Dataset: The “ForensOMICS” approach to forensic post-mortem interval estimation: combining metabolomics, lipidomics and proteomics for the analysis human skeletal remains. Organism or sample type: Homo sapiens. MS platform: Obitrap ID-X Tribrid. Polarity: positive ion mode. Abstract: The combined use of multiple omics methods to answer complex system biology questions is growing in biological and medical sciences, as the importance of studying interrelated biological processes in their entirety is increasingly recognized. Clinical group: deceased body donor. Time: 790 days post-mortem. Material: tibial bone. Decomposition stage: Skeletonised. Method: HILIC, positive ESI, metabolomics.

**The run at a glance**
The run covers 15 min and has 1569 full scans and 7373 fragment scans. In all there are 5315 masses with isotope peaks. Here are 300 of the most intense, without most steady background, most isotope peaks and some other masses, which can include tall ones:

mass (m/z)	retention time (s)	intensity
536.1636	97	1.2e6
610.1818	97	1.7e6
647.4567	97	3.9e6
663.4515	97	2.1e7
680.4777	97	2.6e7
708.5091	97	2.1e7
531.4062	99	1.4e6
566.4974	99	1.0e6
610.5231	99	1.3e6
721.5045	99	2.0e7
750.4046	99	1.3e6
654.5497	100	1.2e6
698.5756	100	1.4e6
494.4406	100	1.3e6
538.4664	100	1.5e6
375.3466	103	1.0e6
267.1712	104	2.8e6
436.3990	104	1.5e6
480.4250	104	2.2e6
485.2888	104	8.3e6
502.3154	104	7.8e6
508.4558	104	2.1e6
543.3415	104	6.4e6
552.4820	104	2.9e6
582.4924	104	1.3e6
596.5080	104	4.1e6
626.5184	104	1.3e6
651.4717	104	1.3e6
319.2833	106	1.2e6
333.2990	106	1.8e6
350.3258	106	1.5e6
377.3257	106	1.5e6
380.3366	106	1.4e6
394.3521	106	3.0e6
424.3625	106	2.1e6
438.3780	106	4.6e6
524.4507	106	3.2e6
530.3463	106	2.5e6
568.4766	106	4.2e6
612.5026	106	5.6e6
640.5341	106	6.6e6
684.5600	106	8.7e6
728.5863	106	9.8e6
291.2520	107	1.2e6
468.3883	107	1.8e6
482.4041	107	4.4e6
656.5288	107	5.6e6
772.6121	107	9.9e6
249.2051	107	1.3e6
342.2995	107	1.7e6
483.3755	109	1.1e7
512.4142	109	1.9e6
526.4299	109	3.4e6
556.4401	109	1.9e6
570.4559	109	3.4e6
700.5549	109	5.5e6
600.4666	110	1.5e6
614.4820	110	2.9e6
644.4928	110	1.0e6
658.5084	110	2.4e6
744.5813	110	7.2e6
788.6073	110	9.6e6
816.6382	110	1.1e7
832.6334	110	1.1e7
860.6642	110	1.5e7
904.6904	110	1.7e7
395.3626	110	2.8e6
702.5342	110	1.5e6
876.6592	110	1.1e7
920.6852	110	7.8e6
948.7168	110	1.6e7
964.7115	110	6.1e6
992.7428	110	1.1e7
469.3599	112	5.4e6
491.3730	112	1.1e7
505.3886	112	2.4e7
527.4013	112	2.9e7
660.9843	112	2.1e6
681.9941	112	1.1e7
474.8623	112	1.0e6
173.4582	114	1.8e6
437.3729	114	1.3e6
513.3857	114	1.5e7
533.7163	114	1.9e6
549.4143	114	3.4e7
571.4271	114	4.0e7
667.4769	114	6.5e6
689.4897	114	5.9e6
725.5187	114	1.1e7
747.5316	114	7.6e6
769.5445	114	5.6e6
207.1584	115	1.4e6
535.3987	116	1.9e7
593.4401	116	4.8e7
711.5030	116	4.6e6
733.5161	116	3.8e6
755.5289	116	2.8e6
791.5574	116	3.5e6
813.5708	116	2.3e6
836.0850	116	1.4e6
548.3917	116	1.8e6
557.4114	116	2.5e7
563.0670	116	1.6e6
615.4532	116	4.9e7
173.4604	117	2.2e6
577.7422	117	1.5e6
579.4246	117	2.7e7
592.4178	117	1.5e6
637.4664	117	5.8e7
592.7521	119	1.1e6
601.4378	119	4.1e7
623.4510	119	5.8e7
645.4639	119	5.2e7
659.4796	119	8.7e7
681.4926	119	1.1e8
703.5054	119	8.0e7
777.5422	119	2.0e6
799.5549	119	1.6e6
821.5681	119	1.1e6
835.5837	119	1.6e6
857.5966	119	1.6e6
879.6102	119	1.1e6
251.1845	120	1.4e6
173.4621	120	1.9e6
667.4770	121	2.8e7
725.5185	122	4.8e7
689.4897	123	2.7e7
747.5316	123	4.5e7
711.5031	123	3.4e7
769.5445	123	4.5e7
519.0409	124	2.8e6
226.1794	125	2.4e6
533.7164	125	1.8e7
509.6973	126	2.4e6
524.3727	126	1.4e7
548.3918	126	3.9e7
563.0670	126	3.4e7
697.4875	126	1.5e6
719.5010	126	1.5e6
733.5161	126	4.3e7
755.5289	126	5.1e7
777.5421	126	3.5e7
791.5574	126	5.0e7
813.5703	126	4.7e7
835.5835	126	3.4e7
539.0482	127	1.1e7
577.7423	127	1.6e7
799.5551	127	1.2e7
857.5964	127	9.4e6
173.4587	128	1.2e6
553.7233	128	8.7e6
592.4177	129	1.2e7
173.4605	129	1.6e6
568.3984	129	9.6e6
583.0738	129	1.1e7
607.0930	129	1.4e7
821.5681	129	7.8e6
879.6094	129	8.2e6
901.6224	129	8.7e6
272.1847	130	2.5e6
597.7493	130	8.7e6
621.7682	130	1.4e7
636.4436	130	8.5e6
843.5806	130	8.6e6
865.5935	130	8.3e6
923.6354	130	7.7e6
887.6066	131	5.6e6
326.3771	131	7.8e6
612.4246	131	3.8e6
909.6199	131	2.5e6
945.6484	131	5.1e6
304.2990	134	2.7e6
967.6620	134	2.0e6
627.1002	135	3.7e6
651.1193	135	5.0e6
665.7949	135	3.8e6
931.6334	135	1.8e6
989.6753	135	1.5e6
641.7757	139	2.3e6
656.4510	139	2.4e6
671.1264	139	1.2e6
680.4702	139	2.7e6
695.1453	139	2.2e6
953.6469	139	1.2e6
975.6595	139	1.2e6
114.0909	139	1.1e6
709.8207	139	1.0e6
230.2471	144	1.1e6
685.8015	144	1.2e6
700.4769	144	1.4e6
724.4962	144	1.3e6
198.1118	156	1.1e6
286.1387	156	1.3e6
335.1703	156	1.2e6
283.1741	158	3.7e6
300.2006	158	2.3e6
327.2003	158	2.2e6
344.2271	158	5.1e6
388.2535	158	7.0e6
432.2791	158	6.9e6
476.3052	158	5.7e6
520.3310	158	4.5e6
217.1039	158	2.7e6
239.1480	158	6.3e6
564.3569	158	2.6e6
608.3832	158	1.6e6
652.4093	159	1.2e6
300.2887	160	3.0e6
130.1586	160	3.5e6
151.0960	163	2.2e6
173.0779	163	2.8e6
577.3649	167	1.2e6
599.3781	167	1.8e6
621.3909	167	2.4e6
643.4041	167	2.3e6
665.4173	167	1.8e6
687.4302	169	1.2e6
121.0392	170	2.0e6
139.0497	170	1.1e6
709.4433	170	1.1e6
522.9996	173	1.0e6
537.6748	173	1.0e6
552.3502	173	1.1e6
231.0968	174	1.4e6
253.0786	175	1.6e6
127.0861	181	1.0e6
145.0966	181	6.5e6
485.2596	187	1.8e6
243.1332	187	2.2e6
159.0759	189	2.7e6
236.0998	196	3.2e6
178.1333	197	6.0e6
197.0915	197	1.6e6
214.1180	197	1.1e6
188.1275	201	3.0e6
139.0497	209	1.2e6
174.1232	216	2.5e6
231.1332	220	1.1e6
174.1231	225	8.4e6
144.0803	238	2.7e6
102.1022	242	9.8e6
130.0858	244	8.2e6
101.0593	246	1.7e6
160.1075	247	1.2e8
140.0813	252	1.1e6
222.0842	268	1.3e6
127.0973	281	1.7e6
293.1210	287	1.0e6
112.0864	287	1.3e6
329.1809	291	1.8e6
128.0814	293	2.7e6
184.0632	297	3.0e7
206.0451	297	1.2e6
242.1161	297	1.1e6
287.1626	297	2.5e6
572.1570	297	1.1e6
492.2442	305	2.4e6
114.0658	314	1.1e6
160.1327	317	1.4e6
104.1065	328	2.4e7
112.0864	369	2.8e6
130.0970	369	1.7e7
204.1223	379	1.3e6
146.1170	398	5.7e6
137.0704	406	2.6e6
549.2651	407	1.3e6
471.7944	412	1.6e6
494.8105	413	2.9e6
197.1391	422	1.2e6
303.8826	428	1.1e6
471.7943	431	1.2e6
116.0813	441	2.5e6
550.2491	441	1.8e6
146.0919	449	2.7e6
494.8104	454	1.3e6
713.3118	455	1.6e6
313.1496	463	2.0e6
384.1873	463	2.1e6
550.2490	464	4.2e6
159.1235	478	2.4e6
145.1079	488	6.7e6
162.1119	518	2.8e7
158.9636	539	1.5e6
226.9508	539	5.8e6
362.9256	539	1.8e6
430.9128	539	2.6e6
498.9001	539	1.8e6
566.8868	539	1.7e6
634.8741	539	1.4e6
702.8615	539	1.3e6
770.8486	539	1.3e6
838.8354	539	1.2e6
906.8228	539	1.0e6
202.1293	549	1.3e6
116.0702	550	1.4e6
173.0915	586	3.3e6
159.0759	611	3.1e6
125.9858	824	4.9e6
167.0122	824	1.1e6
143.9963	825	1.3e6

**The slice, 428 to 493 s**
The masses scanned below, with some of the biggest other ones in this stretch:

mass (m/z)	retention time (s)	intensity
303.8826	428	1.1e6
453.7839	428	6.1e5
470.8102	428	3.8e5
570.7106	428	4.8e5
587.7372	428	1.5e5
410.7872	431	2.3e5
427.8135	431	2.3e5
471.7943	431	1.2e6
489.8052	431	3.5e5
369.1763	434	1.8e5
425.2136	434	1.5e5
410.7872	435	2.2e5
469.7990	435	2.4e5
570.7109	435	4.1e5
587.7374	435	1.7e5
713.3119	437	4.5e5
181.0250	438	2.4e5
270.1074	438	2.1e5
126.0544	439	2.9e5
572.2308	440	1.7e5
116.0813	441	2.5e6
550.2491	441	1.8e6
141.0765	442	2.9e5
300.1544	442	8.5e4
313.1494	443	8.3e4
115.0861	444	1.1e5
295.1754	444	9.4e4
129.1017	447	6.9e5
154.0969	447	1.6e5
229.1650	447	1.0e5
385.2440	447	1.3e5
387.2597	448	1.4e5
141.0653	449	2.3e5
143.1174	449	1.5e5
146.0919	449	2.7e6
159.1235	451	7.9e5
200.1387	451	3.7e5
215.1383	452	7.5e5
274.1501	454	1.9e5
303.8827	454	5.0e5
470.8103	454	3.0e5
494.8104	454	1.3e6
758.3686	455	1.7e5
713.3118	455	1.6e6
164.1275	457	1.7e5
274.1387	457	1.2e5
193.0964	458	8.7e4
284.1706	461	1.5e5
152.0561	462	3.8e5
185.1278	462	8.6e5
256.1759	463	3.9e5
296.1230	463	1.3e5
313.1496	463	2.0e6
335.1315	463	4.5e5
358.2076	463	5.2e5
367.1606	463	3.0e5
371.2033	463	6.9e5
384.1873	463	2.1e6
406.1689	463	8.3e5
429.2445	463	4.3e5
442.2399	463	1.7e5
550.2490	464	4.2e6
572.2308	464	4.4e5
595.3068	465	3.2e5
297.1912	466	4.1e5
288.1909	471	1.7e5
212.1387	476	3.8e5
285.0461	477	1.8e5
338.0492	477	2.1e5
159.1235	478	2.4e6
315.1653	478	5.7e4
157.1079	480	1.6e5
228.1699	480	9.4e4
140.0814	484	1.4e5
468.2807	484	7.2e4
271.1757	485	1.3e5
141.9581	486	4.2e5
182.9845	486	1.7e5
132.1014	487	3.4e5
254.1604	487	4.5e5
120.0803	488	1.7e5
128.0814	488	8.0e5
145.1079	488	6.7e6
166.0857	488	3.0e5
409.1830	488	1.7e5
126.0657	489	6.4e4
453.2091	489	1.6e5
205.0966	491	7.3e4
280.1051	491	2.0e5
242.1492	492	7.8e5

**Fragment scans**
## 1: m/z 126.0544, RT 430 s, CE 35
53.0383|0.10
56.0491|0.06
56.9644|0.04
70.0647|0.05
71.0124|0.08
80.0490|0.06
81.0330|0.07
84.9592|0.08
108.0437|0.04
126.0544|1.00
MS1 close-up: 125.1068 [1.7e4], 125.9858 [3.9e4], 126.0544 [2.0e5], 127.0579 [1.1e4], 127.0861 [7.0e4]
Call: Likely formula C6H7NO2 ([M+H]+, ion C6H8NO2+).
Possible structures for C6H7NO2 [M+H]+ (probability):
  7-methyl-4H-1,4-oxazepin-5-one, CC1=CC(=O)NC=CO1: 9%
  2-methyl-4H-1,4-oxazepin-5-one, CC1=CNC(=O)C=CO1: 6%
  Cc1occc(=O)c1N (in silico): 4%
  2-methyl-1,4-oxazepin-6-ol, CC1=CN=CC(O)=CO1: 3%
  Cc1c(N)occc1=O (in silico): 3%
  something else: 75%
Peaks:
  126.0544 precursor
  108.0437 C6H6NO+ (H2O lost)
  81.0330 C5H5O+ (CH3NO lost)
  80.0490 C5H6N+ (CH2O2 lost)
  71.0124 C3H3O2+ (C3H5N lost)
  70.0647 C4H8N+ (C2O2 lost)
  56.0491 C3H6N+ (C3H2O2 lost)
  53.0383 C4H5+ (C2H3NO2 lost)

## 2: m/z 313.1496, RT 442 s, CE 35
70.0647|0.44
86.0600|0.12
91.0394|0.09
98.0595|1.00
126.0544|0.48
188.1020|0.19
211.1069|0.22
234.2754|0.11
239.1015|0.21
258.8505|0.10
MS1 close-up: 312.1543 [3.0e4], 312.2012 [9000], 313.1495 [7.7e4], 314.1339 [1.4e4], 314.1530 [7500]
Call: Likely formula C13H20N4O5 ([M+H]+, ion C13H21N4O5+). Class: Carboxylic acids and derivatives.
Possible structures for C13H20N4O5 [M+H]+ (probability):
  NC(=O)CNC(=O)C1CC(O)CN1C(=O)C1CCCN1C=O (in silico): 20%
  something else: 80%
Peaks:
  239.1015 C11H15N2O4+ (C2H6N2O lost)
  211.1069 C10H15N2O3+
  188.1020 C7H14N3O3+
  126.0544 C6H8NO2+
  98.0595 C5H8NO+
  91.0394 C3H7O3+
  86.0600 C4H8NO+
  70.0647 C4H8N+

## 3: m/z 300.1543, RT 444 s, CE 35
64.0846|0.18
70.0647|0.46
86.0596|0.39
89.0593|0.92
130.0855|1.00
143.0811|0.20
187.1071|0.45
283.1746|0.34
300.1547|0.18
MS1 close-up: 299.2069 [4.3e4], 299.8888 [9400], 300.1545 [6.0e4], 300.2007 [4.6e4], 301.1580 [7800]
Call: Likely formula C13H21N3O5 ([M+H]+, ion C13H22N3O5+).
Possible structures for C13H21N3O5 [M+H]+ (probability):
  COC(=O)C1CCCN1C(=O)CNC(=O)C1CC(O)CN1 (in silico): 19%
  something else: 81%
Peaks:
  300.1547 precursor
  187.1071 C8H15N2O3+
  143.0811 C6H11N2O2+
  130.0855 C6H12NO2+
  89.0593 C4H9O2+
  86.0596 C4H8NO+
  70.0647 C4H8N+

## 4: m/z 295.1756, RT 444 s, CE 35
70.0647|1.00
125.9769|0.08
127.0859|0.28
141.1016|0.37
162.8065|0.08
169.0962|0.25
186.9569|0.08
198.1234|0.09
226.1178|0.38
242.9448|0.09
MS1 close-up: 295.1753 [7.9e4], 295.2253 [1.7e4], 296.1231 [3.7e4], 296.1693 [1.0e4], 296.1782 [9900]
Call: Likely formula C14H22N4O3 ([M+H]+, ion C14H23N4O3+).
Peaks:
  226.1178 C10H16N3O3+ (C4H7N lost)
  198.1234 C9H16N3O2+ (C5H7NO lost)
  169.0962 C8H13N2O2+
  141.1016 C7H13N2O+
  127.0859 C6H11N2O+
  70.0647 C4H8N+

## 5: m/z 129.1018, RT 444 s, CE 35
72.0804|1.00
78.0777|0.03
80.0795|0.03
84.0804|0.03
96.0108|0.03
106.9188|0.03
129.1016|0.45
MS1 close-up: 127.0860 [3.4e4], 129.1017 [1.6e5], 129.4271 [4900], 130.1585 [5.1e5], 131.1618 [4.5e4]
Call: Composition C6H13N2O+; not identified further.
Possible structures for C6H12N2O [M+H]+ (probability):
  2-amino-1-pyrrolidin-1-ylethanone, NCC(=O)N1CCCC1: 14%
  something else: 86%
Peaks:
  129.1016 precursor
  72.0804 C4H10N+ (C2H3NO lost)

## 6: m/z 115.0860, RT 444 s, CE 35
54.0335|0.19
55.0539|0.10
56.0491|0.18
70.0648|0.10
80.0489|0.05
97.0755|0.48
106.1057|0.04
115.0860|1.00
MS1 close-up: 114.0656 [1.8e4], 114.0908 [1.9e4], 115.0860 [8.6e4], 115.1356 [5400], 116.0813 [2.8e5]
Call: Composition C5H11N2O+; not identified further.
Peaks:
  115.0860 precursor
  97.0755 C5H9N2+ (H2O lost)
  80.0489 C5H6N+ (H2O + NH3 lost)
  70.0648 C4H8N+ (CH3NO lost)
  56.0491 C3H6N+ (C2H5NO lost)
  55.0539 C4H7+ (CH4N2O lost)
  54.0335 C3H4N+ (C2H7NO lost)

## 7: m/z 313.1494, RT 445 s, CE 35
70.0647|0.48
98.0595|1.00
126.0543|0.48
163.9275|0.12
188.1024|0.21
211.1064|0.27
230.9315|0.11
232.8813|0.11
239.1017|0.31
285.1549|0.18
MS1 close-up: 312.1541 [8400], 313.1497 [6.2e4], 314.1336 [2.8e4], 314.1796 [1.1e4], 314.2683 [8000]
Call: Likely formula C13H20N4O5 ([M+H]+, ion C13H21N4O5+). Class: Carboxylic acids and derivatives.
Possible structures for C13H20N4O5 [M+H]+ (probability):
  NC(=O)CNC(=O)C1CC(O)CN1C(=O)C1CCCN1C=O (in silico): 20%
  something else: 80%
Peaks:
  285.1549 C12H21N4O4+ (CO lost)
  239.1017 C11H15N2O4+ (C2H6N2O lost)
  211.1064 C10H15N2O3+
  188.1024 C7H14N3O3+
  126.0543 C6H8NO2+
  98.0595 C5H8NO+
  70.0647 C4H8N+

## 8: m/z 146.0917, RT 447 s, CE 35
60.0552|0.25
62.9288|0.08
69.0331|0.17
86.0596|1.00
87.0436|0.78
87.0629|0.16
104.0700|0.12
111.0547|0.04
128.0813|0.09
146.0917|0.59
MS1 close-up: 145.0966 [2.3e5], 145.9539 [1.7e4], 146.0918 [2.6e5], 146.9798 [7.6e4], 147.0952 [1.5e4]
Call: Likely formula C5H11N3O2 ([M+H]+, ion C5H12N3O2+).
Possible structures for C5H11N3O2 [M+H]+ (probability):
  4-guanidinobutanoic acid, NC(N)=NCCCC(=O)O: 40%
  4-(hydrazinylmethylideneamino)butanoic acid, NN=CNCCCC(=O)O: 9%
  something else: 51%
Peaks:
  146.0917 precursor
  128.0813 C5H10N3O+ (H2O lost)
  111.0547 C5H7N2O+ (H2O + NH3 lost)
  104.0700 C4H10NO2+ (CH2N2 lost)
  87.0436 C4H7O2+ (CH5N3 lost)
  86.0596 C4H8NO+ (CH4N2O lost)
  69.0331 C4H5O+ (CH7N3O lost)

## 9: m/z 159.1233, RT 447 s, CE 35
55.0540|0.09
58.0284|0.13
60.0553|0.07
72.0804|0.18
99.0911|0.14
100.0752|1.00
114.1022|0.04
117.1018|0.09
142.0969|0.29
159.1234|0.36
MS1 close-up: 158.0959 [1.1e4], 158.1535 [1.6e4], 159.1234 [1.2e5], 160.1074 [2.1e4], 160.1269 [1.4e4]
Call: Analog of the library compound (C=CC(=O)NCCCCN=C(N)N); mass difference -26.0157, -C2H2. Ion C6H15N4O+, neutral C6H14N4O. Most simply C2H2 fewer, position undetermined. The link is tentative.
Peaks:
  159.1234 precursor
  142.0969 C6H12N3O+ (NH3 lost)
  117.1018 C5H13N2O+ (CH2N2 lost)
  114.1022 C5H12N3+ (CH3NO lost)
  100.0752 C5H10NO+ (CH5N3 lost)
  99.0911 C5H11N2+ (CH4N2O lost)
  72.0804 C4H10N+ (C2H5N3O lost)
  58.0284 C2H4NO+

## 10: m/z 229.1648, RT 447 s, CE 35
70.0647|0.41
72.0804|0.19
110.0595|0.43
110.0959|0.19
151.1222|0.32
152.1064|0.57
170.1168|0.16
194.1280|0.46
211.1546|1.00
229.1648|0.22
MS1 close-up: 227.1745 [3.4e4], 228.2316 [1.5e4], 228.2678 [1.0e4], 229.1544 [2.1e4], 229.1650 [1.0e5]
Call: Composition C10H21N4O2+; not identified further.
Peaks:
  229.1648 precursor
  211.1546 C10H19N4O+ (H2O lost)
  194.1280 C10H16N3O+ (H2O + NH3 lost)
  170.1168 C9H16NO2+ (CH5N3 lost)
  152.1064 C9H14NO+ (CH7N3O lost)
  151.1222 C9H15N2+ (CH6N2O2 lost)
  110.0959 C7H12N+
  110.0595 C6H8NO+
  72.0804 C4H10N+
  70.0647 C4H8N+

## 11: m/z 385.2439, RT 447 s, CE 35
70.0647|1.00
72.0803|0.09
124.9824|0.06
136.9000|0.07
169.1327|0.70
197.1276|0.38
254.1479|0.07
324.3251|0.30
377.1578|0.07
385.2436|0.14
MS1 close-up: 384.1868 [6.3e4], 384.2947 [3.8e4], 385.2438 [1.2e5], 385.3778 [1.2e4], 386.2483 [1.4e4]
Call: Likely formula C18H32N4O5 ([M+H]+, ion C18H33N4O5+). Class: Polypeptides.
Peaks:
  385.2436 precursor
  254.1479 C12H20N3O3+
  197.1276 C10H17N2O2+
  169.1327 C9H17N2O+
  72.0803 C4H10N+
  70.0647 C4H8N+

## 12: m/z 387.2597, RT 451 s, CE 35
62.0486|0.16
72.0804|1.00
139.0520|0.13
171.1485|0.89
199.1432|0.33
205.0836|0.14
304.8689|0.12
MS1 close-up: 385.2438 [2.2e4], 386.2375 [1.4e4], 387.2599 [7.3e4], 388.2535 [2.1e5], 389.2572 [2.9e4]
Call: Likely formula C18H34N4O5 ([M+H]+, ion C18H35N4O5+). Class: Polypeptides.
Peaks:
  205.0836 C10H11N3O2+•
  199.1432 C10H19N2O2+
  171.1485 C9H19N2O+
  72.0804 C4H10N+

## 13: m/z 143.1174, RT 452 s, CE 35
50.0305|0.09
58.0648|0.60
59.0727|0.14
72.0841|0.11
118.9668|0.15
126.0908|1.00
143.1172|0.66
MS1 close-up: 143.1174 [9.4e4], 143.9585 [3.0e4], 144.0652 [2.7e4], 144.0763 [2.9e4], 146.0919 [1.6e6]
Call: Composition C7H15N2O+; not identified further.
Peaks:
  143.1172 precursor
  126.0908 C7H12NO+ (NH3 lost)
  58.0648 C3H8N+ (C4H7NO lost)

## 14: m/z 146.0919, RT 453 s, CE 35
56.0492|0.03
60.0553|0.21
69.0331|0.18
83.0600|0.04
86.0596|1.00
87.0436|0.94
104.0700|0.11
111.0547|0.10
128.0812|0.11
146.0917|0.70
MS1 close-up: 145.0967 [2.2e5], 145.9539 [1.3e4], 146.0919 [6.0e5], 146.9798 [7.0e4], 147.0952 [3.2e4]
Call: Neutral formula C5H11N3O2 ([M+H]+); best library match 4-guanidinobutanoic acid, SMILES NC(N)=NCCCC(=O)O. (Organic acids and derivatives / Carboxylic acids and derivatives).
Peaks:
  146.0917 precursor
  128.0812 C5H10N3O+ (H2O lost)
  111.0547 C5H7N2O+ (H2O + NH3 lost)
  104.0700 C4H10NO2+ (CH2N2 lost)
  87.0436 C4H7O2+ (*CCCC(=O)O)
  86.0596 C4H8NO+ (CH4N2O lost)
  83.0600 C4H7N2+ (CH5NO2 lost)
  69.0331 C4H5O+ (CH7N3O lost)
  56.0492 C3H6N+ (C2H6N2O2 lost)

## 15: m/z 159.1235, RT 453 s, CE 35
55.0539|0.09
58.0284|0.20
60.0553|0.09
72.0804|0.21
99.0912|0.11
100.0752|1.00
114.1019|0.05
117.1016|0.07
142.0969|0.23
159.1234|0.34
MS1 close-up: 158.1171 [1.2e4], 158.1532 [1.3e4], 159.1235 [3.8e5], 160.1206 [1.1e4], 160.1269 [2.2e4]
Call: Level 3: related to the [M+H]+ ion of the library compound, CCCCC(=O)NCCCCN=C(N)N, with -C4H8 (-56.0626 Da). Formula C6H14N4O, [M+H]+. Treat the relationship as a lead only.
Peaks:
  159.1234 precursor
  142.0969 C6H12N3O+ (NH3 lost)
  117.1016 C5H13N2O+ (CH2N2 lost)
  114.1019 C5H12N3+ (CH3NO lost)
  100.0752 C5H10NO+ (CH5N3 lost)
  99.0912 C5H11N2+ (CH4N2O lost)
  72.0804 C4H10N+ (C2H5N3O lost)
  58.0284 C2H4NO+

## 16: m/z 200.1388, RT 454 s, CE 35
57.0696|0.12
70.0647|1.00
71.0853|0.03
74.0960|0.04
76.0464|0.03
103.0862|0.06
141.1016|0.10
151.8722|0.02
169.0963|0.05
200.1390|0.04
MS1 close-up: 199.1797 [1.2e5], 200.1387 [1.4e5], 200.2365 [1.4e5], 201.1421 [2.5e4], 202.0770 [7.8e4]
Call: Likely formula C9H17N3O2 ([M+H]+, ion C9H18N3O2+). Class: Carboxylic acids and derivatives.
Possible structures for C9H17N3O2 [M+H]+ (probability):
  CNC(=O)C(C)NC(=O)C1CCCN1 (in silico): 20%
  something else: 80%
Peaks:
  200.1390 precursor
  169.0963 C8H13N2O2+ (CH5N lost)
  141.1016 C7H13N2O+ (C2H5NO lost)
  103.0862 C4H11N2O+ (C5H7NO lost)
  70.0647 C4H8N+
  57.0696 C4H9+

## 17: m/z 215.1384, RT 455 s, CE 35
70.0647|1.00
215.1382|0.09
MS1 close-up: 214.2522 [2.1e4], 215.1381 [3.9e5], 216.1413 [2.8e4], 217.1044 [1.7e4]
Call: Composition C10H19N2O3+; not identified further. Class: Carboxylic acids and derivatives.
Peaks:
  215.1382 precursor
  70.0647 C4H8N+

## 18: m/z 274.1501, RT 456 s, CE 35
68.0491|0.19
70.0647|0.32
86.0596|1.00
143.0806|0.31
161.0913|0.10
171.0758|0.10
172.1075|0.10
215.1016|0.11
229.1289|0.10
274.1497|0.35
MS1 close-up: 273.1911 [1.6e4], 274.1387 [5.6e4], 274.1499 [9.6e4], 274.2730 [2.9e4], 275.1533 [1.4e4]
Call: Tentative composition C10H20N5O4+.
Peaks:
  274.1497 precursor
  229.1289 C9H17N4O3+ (CH3NO lost)
  215.1016 C9H15N2O4+ (CH5N3 lost)
  172.1075 C7H14N3O2+
  171.0758 C7H11N2O3+
  161.0913 C6H13N2O3+
  143.0806 C6H11N2O2+
  86.0596 C4H8NO+
  70.0647 C4H8N+
  68.0491 C4H6N+

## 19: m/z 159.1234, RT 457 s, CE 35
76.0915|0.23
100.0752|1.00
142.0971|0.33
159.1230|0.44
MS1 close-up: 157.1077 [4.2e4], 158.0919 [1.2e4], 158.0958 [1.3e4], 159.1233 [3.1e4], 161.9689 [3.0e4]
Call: Likely formula C6H14N4O ([M+H]+, ion C6H15N4O+).
Possible structures for C6H14N4O [M+H]+ (probability):
  2-[(4S)-4-amino-5-oxopentyl]guanidine, N=C(N)NCCCC(N)C=O: 18%
  5-(diaminomethylideneamino)pentanamide, N=C(N)NCCCCC(N)=O (in silico): 10%
  something else: 72%
Peaks:
  159.1230 precursor
  142.0971 C6H12N3O+ (NH3 lost)
  100.0752 C5H10NO+ (CH5N3 lost)

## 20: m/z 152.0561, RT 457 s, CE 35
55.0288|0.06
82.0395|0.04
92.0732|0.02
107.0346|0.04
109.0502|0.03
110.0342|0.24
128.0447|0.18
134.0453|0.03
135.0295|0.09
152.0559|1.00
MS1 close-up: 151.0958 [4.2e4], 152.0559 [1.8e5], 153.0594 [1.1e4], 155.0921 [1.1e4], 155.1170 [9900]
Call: Composition C5H6N5O+; not identified further. Class: Imidazopyrimidines.
Peaks:
  152.0559 precursor
  135.0295 C5H3N4O+ (NH3 lost)
  134.0453 C5H4N5+ (H2O lost)
  110.0342 C4H4N3O+ (CH2N2 lost)
  109.0502 C4H5N4+ (HNCO lost)
  107.0346 C4H3N4+ (CH3NO lost)
  82.0395 C3H4N3+ (C2H2N2O lost)
  55.0288 C2H3N2+ (C3H3N3O lost)

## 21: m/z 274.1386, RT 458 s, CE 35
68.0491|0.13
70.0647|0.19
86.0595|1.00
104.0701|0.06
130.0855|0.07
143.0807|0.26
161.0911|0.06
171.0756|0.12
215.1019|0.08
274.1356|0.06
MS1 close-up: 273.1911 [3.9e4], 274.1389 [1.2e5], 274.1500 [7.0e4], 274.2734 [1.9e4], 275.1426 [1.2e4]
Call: Likely formula C11H19N3O5 ([M+H]+, ion C11H20N3O5+). Class: Carboxylic acids and derivatives.
Peaks:
  274.1356 precursor
  215.1019 C9H15N2O4+ (C2H5NO lost)
  171.0756 C7H11N2O3+
  161.0911 C6H13N2O3+
  143.0807 C6H11N2O2+
  130.0855 C6H12NO2+
  104.0701 C4H10NO2+
  86.0595 C4H8NO+
  70.0647 C4H8N+
  68.0491 C4H6N+

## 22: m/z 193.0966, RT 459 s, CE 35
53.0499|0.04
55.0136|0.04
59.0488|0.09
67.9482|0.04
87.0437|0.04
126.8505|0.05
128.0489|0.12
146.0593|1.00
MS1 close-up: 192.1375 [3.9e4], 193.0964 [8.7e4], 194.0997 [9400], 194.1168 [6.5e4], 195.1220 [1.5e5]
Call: Likely formula C10H12N2O2 ([M+H]+, ion C10H13N2O2+).
Peaks:
  146.0593 C9H8NO+ (CH5NO lost)
  128.0489 C9H6N+
  87.0437 C4H7O2+
  59.0488 C3H7O+

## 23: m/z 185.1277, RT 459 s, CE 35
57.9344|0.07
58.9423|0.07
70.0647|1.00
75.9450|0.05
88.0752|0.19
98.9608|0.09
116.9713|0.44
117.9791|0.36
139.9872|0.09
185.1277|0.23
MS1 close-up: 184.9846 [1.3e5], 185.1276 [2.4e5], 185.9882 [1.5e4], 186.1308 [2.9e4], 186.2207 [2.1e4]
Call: Likely formula C9H16N2O2 ([M+H]+, ion C9H17N2O2+). Class: Carboxylic acids and derivatives.
Possible structures for C9H16N2O2 [M+H]+ (probability):
  morpholin-4-yl(pyrrolidin-2-yl)methanone, O=C(C1CCCN1)N1CCOCC1: 28%
  something else: 72%
Peaks:
  185.1277 precursor
  88.0752 C4H10NO+ (C5H7NO lost)
  70.0647 C4H8N+

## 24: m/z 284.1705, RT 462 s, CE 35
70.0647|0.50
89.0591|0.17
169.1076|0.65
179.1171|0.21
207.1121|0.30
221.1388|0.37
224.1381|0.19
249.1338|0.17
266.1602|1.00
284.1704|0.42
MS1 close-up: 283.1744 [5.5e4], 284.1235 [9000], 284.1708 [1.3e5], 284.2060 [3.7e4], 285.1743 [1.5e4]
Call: Likely formula C12H21N5O3 ([M+H]+, ion C12H22N5O3+). Class: Carboxylic acids and derivatives.
Possible structures for C12H21N5O3 [M+H]+ (probability):
  NC(N)=NCCCC(C=O)NC(=O)C1CCCN1C=O: 18%
  something else: 82%
Peaks:
  284.1704 precursor
  266.1602 C12H20N5O2+ (H2O lost)
  249.1338 C12H17N4O2+ (H2O + NH3 lost)
  224.1381 C11H18N3O2+ (CH4N2O lost)
  207.1121 C11H15N2O2+ (CH7N3O lost)
  179.1171 C10H15N2O+
  169.1076 C7H13N4O+
  70.0647 C4H8N+

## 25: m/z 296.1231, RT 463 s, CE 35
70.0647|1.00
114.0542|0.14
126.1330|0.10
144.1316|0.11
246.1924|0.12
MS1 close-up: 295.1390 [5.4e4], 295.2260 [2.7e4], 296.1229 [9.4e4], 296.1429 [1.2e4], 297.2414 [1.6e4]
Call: Composition C13H18N3O5+; not identified further.
Peaks:
  114.0542 C5H8NO2+
  70.0647 C4H8N+

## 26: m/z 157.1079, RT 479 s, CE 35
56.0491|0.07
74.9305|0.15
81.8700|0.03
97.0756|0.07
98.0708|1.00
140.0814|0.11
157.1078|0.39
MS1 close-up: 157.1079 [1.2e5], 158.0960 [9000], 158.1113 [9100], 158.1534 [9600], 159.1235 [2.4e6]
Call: Composition C6H13N4O+; not identified further.
Possible structures for C6H12N4O [M+H]+ (probability):
  3-(4,5-dihydro-1H-imidazol-2-ylamino)propanamide, NC(=O)CCNC1=NCCN1: 15%
  NC(=O)CC1CCN=C(N)N1 (in silico): 4%
  NC(=O)CCN1CCN=C1N (in silico): 4%
  something else: 77%
Peaks:
  157.1078 precursor
  140.0814 C6H10N3O+ (NH3 lost)
  98.0708 C4H8N3+ (C2H5NO lost)
  97.0756 C5H9N2+ (CH4N2O lost)
  56.0491 C3H6N+

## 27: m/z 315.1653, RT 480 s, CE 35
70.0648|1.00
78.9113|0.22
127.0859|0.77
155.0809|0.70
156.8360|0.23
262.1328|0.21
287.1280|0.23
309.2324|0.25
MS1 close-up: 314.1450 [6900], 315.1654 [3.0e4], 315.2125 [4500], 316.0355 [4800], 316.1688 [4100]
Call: Formula candidates: C13H23N4O5+ 0.55. The first would be C13H22N4O5 as [M+H]+. If C13H23N4O5+: assigned product ions: 155.0809 C7H11N2O2+, 127.0859 C6H11N2O+, 70.0648 C4H8N+. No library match.

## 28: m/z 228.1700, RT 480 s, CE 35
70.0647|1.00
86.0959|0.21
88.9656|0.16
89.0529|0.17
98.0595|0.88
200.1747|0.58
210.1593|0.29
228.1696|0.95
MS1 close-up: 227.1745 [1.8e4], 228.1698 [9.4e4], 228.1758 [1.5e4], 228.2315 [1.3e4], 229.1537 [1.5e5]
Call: Likely formula C11H21N3O2 ([M+H]+, ion C11H22N3O2+). Class: Carboxylic acids and derivatives.
Possible structures for C11H21N3O2 [M+H]+ (probability):
  NCCCCCNC(=O)C1CCCN1C=O (in silico): 20%
  something else: 80%
Peaks:
  228.1696 precursor
  210.1593 C11H20N3O+ (H2O lost)
  200.1747 C10H22N3O+ (CO lost)
  98.0595 C5H8NO+
  86.0959 C5H12N+
  70.0647 C4H8N+

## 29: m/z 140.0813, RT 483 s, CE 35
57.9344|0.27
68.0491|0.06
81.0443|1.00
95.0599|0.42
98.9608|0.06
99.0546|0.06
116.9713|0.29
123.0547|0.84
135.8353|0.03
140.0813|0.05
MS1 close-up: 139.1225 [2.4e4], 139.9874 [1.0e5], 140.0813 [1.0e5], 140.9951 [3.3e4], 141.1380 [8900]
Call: Likely formula C6H9N3O ([M+H]+, ion C6H10N3O+).
Possible structures for C6H9N3O [M+H]+ (probability):
  3-(1H-imidazol-5-yl)propanamide, NC(=O)CCc1cnc[nH]1: 10%
  something else: 90%
Peaks:
  140.0813 precursor
  123.0547 C6H7N2O+ (NH3 lost)
  99.0546 C4H7N2O+ (C2H3N lost)
  95.0599 C5H7N2+ (CH3NO lost)
  81.0443 C4H5N2+ (C2H5NO lost)
  68.0491 C4H6N+ (C2H4N2O lost)

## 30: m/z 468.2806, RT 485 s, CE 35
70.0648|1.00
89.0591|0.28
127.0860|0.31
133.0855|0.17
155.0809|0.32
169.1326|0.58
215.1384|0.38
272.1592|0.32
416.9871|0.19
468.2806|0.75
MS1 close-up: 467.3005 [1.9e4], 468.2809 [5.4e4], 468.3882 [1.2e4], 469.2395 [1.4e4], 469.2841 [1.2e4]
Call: Likely formula C22H37N5O6 ([M+H]+, ion C22H38N5O6+). Class: Polypeptides.
Possible structures for C22H37N5O6 [M+H]+ (probability):
  CC(C)C(NC(=O)C1CCCN1C(=O)CNC(=O)C(NC(=O)C1CCCN1)C(C)C)C(=O)O (in silico): 22%
  something else: 78%
Peaks:
  468.2806 precursor
  272.1592 C12H22N3O4+
  215.1384 C10H19N2O3+
  169.1326 C9H17N2O+
  155.0809 C7H11N2O2+
  127.0860 C6H11N2O+
  70.0648 C4H8N+

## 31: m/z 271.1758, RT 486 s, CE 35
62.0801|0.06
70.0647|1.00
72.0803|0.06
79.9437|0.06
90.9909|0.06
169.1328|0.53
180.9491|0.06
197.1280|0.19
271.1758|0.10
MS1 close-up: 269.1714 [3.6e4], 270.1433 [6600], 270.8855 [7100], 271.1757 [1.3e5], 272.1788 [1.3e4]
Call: Likely formula C12H22N4O3 ([M+H]+, ion C12H23N4O3+). Class: Carboxylic acids and derivatives.
Possible structures for C12H22N4O3 [M+H]+ (probability):
  CC(C)C(NC(=O)C1CCCN1)C(=O)NCC(N)=O (in silico): 23%
  CCCC(NC(=O)C1CCCN1)C(=O)NCC(N)=O: 5%
  something else: 72%
Peaks:
  271.1758 precursor
  197.1280 C10H17N2O2+ (C2H6N2O lost)
  169.1328 C9H17N2O+
  72.0803 C4H10N+
  70.0647 C4H8N+

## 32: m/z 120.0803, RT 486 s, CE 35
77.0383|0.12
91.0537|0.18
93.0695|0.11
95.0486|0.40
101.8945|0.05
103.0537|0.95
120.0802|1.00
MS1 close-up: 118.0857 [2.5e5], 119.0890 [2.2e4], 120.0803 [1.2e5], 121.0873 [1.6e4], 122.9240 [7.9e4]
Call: Composition C8H10N+; not identified further. Possibly formed in the source.
Peaks:
  120.0802 precursor
  103.0537 C8H7+ (NH3 lost)
  93.0695 C7H9+ (HCN lost)
  91.0537 C7H7+ (CH3N lost)
  77.0383 C6H5+ (C2H5N lost)

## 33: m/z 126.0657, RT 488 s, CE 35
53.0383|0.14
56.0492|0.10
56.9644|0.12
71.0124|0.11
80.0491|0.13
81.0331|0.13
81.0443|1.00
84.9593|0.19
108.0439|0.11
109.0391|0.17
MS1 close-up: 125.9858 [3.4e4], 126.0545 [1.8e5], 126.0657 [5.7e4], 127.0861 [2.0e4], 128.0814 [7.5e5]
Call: Likely formula C5H7N3O ([M+H]+, ion C5H8N3O+).
Possible structures for C5H7N3O [M+H]+ (probability):
  2-(1H-imidazol-5-yl)acetamide, NC(=O)Cc1cnc[nH]1: 34%
  1,2-dihydropyrazine-2-carboxamide, NC(=O)C1C=NC=CN1: 9%
  something else: 57%
Peaks:
  109.0391 C5H5N2O+ (NH3 lost)
  81.0443 C4H5N2+ (CH3NO lost)
  56.0492 C3H6N+ (C2H2N2O lost)
  53.0383 C4H5+ (CH3N3O lost)

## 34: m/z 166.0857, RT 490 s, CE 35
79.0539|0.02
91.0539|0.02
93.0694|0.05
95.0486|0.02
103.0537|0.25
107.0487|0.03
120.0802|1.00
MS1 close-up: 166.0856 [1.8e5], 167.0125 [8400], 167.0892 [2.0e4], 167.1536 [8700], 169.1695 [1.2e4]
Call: Neutral formula C9H11NO2 ([M+H]+); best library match Phenylalanine, SMILES NC(Cc1ccccc1)C(=O)O. Compound class: Carboxylic acids and derivatives.
Peaks:
  120.0802 C8H10N+ (CH2O2 lost)
  107.0487 C7H7O+ (C2H5NO lost)
  103.0537 C8H7+ (CH5NO2 lost)
  95.0486 C6H7O+ (C3H5NO lost)
  93.0694 C7H9+ (C2H3NO2 lost)
  91.0539 C7H7+ (C2H5NO2 lost)
  79.0539 C6H7+ (C3H5NO2 lost)

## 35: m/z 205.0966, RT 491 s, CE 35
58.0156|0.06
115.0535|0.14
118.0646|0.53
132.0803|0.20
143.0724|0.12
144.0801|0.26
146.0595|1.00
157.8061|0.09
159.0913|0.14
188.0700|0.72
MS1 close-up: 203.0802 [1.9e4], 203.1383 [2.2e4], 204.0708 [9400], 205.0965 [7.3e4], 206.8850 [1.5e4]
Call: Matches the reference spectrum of Tryptophan. Formula C11H12N2O2, ion [M+H]+, structure NC(Cc1c[nH]c2ccccc12)C(=O)O. Compound class: Organoheterocyclic compounds / Indoles and derivatives.
Peaks:
  188.0700 C11H10NO2+ (NH3 lost)
  159.0913 C10H11N2+ tryptophan immonium
  146.0595 C9H8NO+ (C2H5NO lost)
  144.0801 C10H10N+ (CH3NO2 lost)
  143.0724 C10H9N+•
  132.0803 C9H10N+ (*Cc1c[nH]c2ccccc12)
  118.0646 C8H8N+ (*c1c[nH]c2ccccc12)
  115.0535 C9H7+ (C2H6N2O2 lost)

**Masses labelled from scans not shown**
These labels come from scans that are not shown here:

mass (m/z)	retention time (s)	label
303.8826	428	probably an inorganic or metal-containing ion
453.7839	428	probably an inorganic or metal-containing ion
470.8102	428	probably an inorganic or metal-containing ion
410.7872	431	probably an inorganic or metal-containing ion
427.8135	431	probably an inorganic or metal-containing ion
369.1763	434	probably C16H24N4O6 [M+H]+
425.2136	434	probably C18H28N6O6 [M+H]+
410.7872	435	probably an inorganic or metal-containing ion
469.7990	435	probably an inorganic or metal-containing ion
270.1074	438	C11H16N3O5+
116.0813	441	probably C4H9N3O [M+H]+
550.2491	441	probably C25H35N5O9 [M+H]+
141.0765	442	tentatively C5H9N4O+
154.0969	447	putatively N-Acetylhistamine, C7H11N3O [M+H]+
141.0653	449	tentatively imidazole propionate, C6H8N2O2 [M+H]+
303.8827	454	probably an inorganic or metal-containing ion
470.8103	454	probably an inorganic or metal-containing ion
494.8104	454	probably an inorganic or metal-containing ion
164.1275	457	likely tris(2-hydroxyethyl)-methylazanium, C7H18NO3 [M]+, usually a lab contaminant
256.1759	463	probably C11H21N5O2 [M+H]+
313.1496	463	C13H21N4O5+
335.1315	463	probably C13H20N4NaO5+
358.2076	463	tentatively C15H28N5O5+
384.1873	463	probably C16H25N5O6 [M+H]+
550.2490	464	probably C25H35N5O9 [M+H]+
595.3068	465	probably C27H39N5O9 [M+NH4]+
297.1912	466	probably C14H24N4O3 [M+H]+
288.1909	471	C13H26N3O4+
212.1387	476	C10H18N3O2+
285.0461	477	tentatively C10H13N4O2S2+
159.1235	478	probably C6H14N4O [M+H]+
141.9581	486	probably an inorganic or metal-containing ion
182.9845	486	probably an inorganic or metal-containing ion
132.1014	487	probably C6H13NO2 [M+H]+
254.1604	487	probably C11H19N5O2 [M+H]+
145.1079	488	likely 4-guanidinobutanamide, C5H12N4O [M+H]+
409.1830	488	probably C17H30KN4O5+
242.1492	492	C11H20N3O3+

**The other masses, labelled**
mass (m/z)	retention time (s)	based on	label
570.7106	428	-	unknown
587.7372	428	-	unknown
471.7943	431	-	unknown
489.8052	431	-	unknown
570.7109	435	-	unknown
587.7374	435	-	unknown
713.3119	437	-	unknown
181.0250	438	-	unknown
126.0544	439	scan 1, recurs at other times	probably C6H7NO2 [M+H]+ (perhaps background, or a peak's tail)
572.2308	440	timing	probably [M+Na]+ of the molecule that gives 550.2491 (C25H35N5O9)
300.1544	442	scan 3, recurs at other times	probably C13H21N3O5 [M+H]+ (perhaps background, or a peak's tail)
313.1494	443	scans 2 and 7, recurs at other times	probably C13H20N4O5 [M+H]+ (perhaps background, or a peak's tail)
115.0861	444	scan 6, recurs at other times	C5H11N2O+ (perhaps background, or a peak's tail)
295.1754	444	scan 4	probably C14H22N4O3 [M+H]+
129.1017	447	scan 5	C6H13N2O+
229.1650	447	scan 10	C10H21N4O2+
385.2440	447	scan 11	probably C18H32N4O5 [M+H]+
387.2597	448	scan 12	probably C18H34N4O5 [M+H]+
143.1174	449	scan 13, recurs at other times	C7H15N2O+ (perhaps background, or a peak's tail)
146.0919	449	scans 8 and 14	putatively 4-guanidinobutanoic acid, C5H11N3O2 [M+H]+
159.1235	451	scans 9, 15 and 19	probably C6H14N4O [M+H]+
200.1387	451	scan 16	probably C9H17N3O2 [M+H]+
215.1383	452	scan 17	C10H19N2O3+
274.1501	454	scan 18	tentatively C10H20N5O4+
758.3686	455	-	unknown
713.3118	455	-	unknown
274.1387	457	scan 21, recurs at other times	probably C11H19N3O5 [M+H]+ (perhaps background, or a peak's tail)
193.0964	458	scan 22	probably C10H12N2O2 [M+H]+
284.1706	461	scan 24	probably C12H21N5O3 [M+H]+
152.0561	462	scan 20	C5H6N5O+
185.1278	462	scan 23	probably C9H16N2O2 [M+H]+
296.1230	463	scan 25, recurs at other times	C13H18N3O5+ (perhaps background, or a peak's tail)
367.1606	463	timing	probably [M+H-NH3]+ of the molecule that gives 384.1873 (C16H25N5O6)
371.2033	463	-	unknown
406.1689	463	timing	probably [M+Na]+ of the molecule that gives 384.1873 (C16H25N5O6)
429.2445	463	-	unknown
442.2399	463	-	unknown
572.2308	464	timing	probably [M+Na]+ of the molecule that gives 550.2490 (C25H35N5O9)
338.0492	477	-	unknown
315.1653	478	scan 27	unknown
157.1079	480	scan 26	C6H13N4O+
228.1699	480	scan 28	probably C11H21N3O2 [M+H]+
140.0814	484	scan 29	probably C6H9N3O [M+H]+
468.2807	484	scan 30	probably C22H37N5O6 [M+H]+
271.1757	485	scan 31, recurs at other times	probably C12H22N4O3 [M+H]+ (perhaps background, or a peak's tail)
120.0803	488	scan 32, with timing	C8H10N+, probably an in-source fragment of the molecule that gives 166.0857 (putatively Phenylalanine)
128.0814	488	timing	probably [M+H-NH3]+ of the molecule that gives 145.1079 (likely 4-guanidinobutanamide)
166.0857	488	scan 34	putatively Phenylalanine, C9H11NO2 [M+H]+
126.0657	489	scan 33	probably C5H7N3O [M+H]+
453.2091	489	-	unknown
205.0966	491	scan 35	putatively Tryptophan, C11H12N2O2 [M+H]+
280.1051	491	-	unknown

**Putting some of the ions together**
- At 441 s, 2 masses probably come from one molecule, C25H35N5O9: 550.2491 [M+H]+ and 572.2308 [M+Na]+.
- At 463 s, 3 masses probably come from one molecule, C16H25N5O6: 384.1873 [M+H]+, 406.1689 [M+Na]+ and 367.1606 [M+H-NH3]+.
- At 464 s, 2 masses probably come from one molecule, C25H35N5O9: 550.2490 [M+H]+ and 572.2308 [M+Na]+.
- At 488 s, 2 masses probably come from one molecule, putatively Phenylalanine (C9H11NO2): 166.0857 [M+H]+ and 120.0803 fragment.
- At 488 s, 2 masses probably come from one molecule, likely 4-guanidinobutanamide (C5H12N4O): 145.1079 [M+H]+ and 128.0814 [M+H-NH3]+.